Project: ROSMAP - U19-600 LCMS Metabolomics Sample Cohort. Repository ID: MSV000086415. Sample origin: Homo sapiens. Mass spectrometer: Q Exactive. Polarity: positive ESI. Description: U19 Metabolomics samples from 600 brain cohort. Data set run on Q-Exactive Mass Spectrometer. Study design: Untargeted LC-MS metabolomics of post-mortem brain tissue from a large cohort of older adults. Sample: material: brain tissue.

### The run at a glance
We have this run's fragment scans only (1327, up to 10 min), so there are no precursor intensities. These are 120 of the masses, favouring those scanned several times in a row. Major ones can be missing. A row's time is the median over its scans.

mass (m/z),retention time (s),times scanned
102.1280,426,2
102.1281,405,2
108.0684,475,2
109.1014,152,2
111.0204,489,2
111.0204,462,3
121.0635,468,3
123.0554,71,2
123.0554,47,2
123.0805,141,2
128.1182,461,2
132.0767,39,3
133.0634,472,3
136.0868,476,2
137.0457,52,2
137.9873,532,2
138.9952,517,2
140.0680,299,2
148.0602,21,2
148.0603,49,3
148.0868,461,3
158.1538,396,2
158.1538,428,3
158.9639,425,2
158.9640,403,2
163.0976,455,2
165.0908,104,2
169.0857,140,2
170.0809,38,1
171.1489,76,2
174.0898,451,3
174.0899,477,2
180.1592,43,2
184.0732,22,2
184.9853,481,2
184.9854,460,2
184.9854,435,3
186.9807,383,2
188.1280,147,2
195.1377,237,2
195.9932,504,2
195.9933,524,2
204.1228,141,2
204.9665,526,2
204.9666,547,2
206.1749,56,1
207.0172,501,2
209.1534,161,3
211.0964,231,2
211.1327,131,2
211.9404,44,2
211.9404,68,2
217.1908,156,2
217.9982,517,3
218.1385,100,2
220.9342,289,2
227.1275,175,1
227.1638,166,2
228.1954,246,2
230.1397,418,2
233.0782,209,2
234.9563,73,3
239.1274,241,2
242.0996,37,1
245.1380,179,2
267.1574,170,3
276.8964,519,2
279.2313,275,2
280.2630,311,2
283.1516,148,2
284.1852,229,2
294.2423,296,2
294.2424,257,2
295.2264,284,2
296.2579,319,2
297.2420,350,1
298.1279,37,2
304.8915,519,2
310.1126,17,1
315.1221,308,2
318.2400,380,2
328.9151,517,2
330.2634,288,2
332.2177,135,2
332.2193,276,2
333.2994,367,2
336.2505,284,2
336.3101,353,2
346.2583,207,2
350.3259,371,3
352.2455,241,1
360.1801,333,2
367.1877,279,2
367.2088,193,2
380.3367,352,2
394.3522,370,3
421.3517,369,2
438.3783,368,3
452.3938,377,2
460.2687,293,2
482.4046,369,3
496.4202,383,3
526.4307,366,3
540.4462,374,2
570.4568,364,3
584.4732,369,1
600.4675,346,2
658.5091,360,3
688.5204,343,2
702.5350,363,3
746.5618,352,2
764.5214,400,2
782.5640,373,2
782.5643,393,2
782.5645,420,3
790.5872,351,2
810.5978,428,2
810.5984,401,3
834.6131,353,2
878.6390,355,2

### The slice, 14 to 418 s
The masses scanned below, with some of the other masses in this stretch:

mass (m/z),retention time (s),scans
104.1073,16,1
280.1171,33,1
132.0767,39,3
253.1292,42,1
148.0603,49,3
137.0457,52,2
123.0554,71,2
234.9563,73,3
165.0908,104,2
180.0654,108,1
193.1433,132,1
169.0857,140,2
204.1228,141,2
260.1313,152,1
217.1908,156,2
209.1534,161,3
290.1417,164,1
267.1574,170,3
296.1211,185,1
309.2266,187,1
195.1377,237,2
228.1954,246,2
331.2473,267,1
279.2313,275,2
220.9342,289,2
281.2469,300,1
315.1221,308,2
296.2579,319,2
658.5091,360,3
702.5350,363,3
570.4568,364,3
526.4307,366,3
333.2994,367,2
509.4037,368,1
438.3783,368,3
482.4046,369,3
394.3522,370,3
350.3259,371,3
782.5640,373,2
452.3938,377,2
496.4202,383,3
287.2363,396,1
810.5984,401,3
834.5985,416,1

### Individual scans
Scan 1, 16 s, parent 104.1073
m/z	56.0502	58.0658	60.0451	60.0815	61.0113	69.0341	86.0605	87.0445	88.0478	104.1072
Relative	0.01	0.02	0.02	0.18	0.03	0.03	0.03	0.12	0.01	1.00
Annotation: The ion is C5H14NO+. Estimated probability 0.95. Likely class: Organonitrogen compounds. May be an in-source fragment.
Peak formulas, by exact mass: 56.0502 C3H6N+; 58.0658 C3H8N+ (loss of C2H6O); 60.0451 C2H6NO+ (loss of C3H8); 60.0815 C3H10N+ (loss of C2H4O); 104.1072 precursor

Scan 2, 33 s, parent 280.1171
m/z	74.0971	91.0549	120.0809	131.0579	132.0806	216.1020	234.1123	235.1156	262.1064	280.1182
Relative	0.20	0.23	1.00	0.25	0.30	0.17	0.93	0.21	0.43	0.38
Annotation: The ion is C14H18NO5+. Estimated probability 0.99. Likely class: Carboxylic acids and derivatives.
Possible structures for C14H19NO6 [M+H-H2O]+ (probability): O=C(O)C(Cc1ccccc1)NCC(=O)C(O)C(O)CO (27%); O=C(O)C(Cc1ccccc1)NCC1(O)OCC(O)C1O (11%); not listed (62%)
Peak formulas, by exact mass: 74.0971 C4H12N+; 91.0549 C7H7+ (loss of C7H11NO5); 120.0809 C8H10N+ (loss of C6H8O5); 132.0806 C9H10N+ (loss of C5H8O5); 216.1020 C13H14NO2+ (loss of CH2O2 + H2O); 234.1123 C13H16NO3+ (loss of CH2O2); 280.1182 precursor

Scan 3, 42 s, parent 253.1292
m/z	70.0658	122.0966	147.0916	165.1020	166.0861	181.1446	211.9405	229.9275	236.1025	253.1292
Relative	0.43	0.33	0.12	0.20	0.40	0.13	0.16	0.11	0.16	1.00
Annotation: The ion is C11H17N4O3+. Estimated probability 0.92.
Peak formulas, by exact mass: 70.0658 C4H8N+ (loss of C7H9N3O3); 122.0966 C8H12N+ (loss of C3H5N3O3); 147.0916 C9H11N2+ (loss of C2H6N2O3); 165.1020 C9H13N2O+ (loss of C2H4N2O2); 166.0861 C9H12NO2+ (loss of C2H5N3O); 181.1446 C9H17N4+ (loss of C2O3); 236.1025 C11H14N3O3+ (loss of NH3); 253.1292 precursor

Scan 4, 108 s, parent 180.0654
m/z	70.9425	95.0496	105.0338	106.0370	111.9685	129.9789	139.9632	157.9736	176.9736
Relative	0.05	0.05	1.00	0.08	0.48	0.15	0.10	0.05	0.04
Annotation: The ion is C9H10NO3+. Estimated probability 1.00.
Peak formulas, by exact mass: 95.0496 C6H7O+ (loss of C3H3NO2); 105.0338 C7H5O+ (loss of C2H5NO2)

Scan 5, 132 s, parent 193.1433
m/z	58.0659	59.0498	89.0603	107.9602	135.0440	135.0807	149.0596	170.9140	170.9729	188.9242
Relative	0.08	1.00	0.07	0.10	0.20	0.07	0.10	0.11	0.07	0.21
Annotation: C9H21O4+; most likely C9H20O4 as [M+H]+. No structure assigned. Estimated probability 0.90. Likely class: Organooxygen compounds.
Peak formulas, by exact mass: 59.0498 C3H7O+ (loss of C6H14O3); 89.0603 C4H9O2+ (loss of C5H12O2)

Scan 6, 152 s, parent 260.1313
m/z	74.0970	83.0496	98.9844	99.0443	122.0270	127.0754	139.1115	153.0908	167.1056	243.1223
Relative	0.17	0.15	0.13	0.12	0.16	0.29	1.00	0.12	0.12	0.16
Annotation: C12H22NO3S+; most likely C12H21NO3S as [M+H]+. No structure assigned. Estimated probability 0.78. Likely class: Carboxylic acids and derivatives.
Peak formulas, by exact mass: 74.0970 C4H12N+ (loss of C8H10O3S); 83.0496 C5H7O+ (loss of C7H15NO2S); 99.0443 C5H7O2+ (loss of C7H15NOS); 122.0270 C3H8NO2S+ (loss of C9H14O); 127.0754 C7H11O2+ (loss of C5H11NOS); 139.1115 C9H15O+ (loss of C3H7NO2S); 153.0908 C9H13O2+ (loss of C3H9NOS)

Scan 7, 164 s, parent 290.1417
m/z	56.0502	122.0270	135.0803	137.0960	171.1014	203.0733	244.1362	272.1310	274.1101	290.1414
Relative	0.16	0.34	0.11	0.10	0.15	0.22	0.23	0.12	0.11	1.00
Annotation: The ion is C13H24NO4S+. Estimated probability 0.99. Likely class: Carboxylic acids and derivatives.
Peak formulas, by exact mass: 56.0502 C3H6N+; 122.0270 C3H8NO2S+ (loss of C10H16O2); 135.0803 C9H11O+; 137.0960 C9H13O+ (loss of C4H11NO3S); 171.1014 C9H15O3+ (loss of C4H9NOS); 203.0733 C9H15O3S+ (loss of C4H9NO); 244.1362 C12H22NO2S+ (loss of CH2O2); 272.1310 C13H22NO3S+ (loss of H2O); 274.1101 C12H20NO4S+ (loss of CH4); 290.1414 precursor

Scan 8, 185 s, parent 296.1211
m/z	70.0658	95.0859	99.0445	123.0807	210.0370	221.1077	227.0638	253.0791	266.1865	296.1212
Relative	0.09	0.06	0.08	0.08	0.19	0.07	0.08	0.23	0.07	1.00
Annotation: [M+H]+ of C17H17N3S: c1ccc2c(c1)N=C(N1CCNCC1)c1ccccc1S2. Estimated probability 1.00. Likely class: Benzothiazepines.
Possible structures for C17H17N3S [M+H]+ (probability): c1ccc2c(c1)N=C(N1CCNCC1)c1ccccc1S2 (100%); not listed (0%)
Peak formulas, by exact mass: 70.0658 C4H8N+; 95.0859 C7H11+; 210.0370 C13H8NS+ from *C1=Nc2ccccc2Sc2ccccc21; 221.1077 C15H13N2+ (loss of C2H5NS); 227.0638 C13H11N2S+ (loss of C4H7N); 253.0791 C15H13N2S+ (loss of C2H5N); 296.1212 precursor

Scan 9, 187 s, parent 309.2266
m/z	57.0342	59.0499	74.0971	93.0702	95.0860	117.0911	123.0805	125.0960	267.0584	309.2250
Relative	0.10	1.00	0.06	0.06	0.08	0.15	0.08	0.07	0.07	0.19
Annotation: C15H33O6+; most likely C15H32O6 as [M+H]+. No structure assigned. Estimated probability 0.98. Likely class: Organooxygen compounds.
Possible structures for C15H32O6 [M+H]+ (probability): PPG (5), CC(O)COC(C)COC(C)COC(C)COC(C)CO (18%); CC(O)COCC(C)OC(C)COCC(C)OC(C)CO (3%); not listed (79%)
Peak formulas, by exact mass: 57.0342 C3H5O+; 59.0499 C3H7O+; 93.0702 C7H9+; 95.0860 C7H11+; 117.0911 C6H13O2+ (loss of C9H20O4); 123.0805 C8H11O+; 125.0960 C8H13O+; 309.2250 precursor

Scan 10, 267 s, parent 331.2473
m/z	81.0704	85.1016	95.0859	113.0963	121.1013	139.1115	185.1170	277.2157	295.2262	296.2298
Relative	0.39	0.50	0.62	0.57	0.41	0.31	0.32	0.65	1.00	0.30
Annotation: C18H35O5+; most likely C18H34O5 as [M+H]+. No structure assigned. Estimated probability 0.96.
Peak formulas, by exact mass: 81.0704 C6H9+; 85.1016 C6H13+; 95.0859 C7H11+; 113.0963 C7H13O+; 121.1013 C9H13+; 139.1115 C9H15O+ (loss of C9H20O4); 185.1170 C10H17O3+ (loss of C8H18O2); 277.2157 C18H29O2+ (loss of 3 H2O); 295.2262 C18H31O3+ (loss of 2 H2O)

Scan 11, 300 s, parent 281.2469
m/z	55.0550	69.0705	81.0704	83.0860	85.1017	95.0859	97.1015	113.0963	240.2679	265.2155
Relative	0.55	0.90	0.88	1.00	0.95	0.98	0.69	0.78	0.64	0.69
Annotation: The ion is C18H33O2+. Estimated probability 1.00. Likely class: Fatty Acyls.
Peak formulas, by exact mass: 55.0550 C4H7+; 69.0705 C5H9+; 81.0704 C6H9+; 83.0860 C6H11+ (loss of C12H22O2); 85.1017 C6H13+ (loss of C12H20O2); 95.0859 C7H11+ (loss of C11H22O2); 97.1015 C7H13+ (loss of C11H20O2); 113.0963 C7H13O+ (loss of C11H20O)

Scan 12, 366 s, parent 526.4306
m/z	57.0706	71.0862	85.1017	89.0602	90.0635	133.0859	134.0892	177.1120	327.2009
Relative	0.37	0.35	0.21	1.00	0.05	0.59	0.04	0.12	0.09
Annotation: [M+NH4]+ of C27H56O8; a weak lead is CCCCCCCCCCCCCOCCOCCOCCOCCOCCOCCOCCO or something close to it. Estimated probability 0.69. Likely class: Organooxygen compounds.
Peak formulas, by exact mass: 57.0706 C4H9+; 71.0862 C5H11+; 85.1017 C6H13+; 327.2009 C14H31O8+ (loss of C13H29N)

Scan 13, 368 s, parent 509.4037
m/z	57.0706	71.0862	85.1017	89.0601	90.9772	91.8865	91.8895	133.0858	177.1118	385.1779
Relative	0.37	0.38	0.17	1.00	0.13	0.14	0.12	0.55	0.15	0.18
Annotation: Comes out with scan 12, and the two masses fit one molecule, C27H56O8, as [M+NH4]+ there and [M+H]+ here. So this ion is probably C27H57O8+.
Peak formulas, by exact mass: 57.0706 C4H9+; 71.0862 C5H11+; 85.1017 C6H13+

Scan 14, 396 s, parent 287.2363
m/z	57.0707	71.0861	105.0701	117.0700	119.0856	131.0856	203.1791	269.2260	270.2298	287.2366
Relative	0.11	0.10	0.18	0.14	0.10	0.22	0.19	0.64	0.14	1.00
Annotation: The ion is C20H31O+. Estimated probability 1.00. Likely class: Fatty Acyls.
Peak formulas, by exact mass: 57.0707 C4H9+; 71.0861 C5H11+; 105.0701 C8H9+ (loss of C12H22O); 117.0700 C9H9+ (loss of C11H22O); 119.0856 C9H11+ (loss of C11H20O); 131.0856 C10H11+ (loss of C10H20O); 203.1791 C15H23+ (loss of C5H8O); 269.2260 C20H29+ (loss of H2O); 287.2366 precursor

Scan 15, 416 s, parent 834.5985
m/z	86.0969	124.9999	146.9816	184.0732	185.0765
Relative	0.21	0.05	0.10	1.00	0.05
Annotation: [M+H]+ of PC 40:6, C48H84NO8P. Estimated probability 0.96.
Peak formulas, by exact mass: 86.0969 C5H12N+; 124.9999 C2H6O4P+; 184.0732 C5H15NO4P+

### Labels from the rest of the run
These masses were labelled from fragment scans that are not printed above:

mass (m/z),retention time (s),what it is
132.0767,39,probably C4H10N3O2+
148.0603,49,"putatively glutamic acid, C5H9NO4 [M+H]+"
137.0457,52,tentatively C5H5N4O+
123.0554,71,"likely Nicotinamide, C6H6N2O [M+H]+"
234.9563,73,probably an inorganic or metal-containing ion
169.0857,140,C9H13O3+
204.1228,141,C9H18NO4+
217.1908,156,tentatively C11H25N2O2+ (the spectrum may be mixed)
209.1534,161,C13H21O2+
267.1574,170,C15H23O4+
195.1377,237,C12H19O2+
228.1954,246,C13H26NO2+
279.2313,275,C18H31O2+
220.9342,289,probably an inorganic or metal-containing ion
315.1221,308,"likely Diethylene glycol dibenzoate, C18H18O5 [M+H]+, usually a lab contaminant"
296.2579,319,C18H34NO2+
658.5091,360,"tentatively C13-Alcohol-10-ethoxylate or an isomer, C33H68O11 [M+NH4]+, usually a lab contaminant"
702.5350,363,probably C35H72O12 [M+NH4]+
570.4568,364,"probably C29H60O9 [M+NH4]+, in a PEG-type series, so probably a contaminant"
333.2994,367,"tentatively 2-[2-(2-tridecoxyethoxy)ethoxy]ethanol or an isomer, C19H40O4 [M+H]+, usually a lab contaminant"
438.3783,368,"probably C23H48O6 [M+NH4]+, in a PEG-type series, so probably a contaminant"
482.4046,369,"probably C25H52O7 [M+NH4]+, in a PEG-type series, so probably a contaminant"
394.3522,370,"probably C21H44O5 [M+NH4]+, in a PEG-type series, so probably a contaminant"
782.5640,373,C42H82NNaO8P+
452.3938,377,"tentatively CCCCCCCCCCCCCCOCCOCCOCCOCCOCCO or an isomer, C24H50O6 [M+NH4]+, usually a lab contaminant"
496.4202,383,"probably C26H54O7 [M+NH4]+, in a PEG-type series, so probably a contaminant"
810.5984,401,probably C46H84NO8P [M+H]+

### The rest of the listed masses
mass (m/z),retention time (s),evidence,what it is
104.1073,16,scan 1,C5H14NO+
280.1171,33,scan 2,C14H18NO5+
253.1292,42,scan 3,C11H17N4O3+
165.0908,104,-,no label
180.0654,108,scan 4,C9H10NO3+
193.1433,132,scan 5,probably C9H20O4 [M+H]+
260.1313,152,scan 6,probably C12H21NO3S [M+H]+
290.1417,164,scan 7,C13H24NO4S+
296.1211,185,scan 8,"c1ccc2c(c1)N=C(N1CCNCC1)c1ccccc1S2, C17H17N3S [M+H]+"
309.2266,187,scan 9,probably C15H32O6 [M+H]+
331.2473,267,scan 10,probably C18H34O5 [M+H]+
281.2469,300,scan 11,C18H33O2+
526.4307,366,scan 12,"tentatively CCCCCCCCCCCCCOCCOCCOCCOCCOCCOCCOCCO or an isomer, C27H56O8 [M+NH4]+, usually a lab contaminant"
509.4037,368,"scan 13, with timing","probably [M+H]+ of the molecule that gives 526.4307 (tentatively CCCCCCCCCCCCCOCCOCCOCCOCCOCCOCCOCCO or an isomer), usually a lab contaminant"
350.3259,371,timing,"probably [M+NH4]+ of the molecule that gives 333.2994 (tentatively 2-[2-(2-tridecoxyethoxy)ethoxy]ethanol or an isomer), usually a lab contaminant"
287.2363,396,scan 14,C20H31O+
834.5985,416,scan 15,"PC 40:6, C48H84NO8P [M+H]+"

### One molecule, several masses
- At 366 s, 2 masses probably come from one molecule, tentatively CCCCCCCCCCCCCOCCOCCOCCOCCOCCOCCOCCO or an isomer (C27H56O8), usually a lab contaminant: 526.4307 [M+NH4]+ and 509.4037 [M+H]+.
- At 367 s, 2 masses probably come from one molecule, tentatively 2-[2-(2-tridecoxyethoxy)ethoxy]ethanol or an isomer (C19H40O4), usually a lab contaminant: 333.2994 [M+H]+ and 350.3259 [M+NH4]+.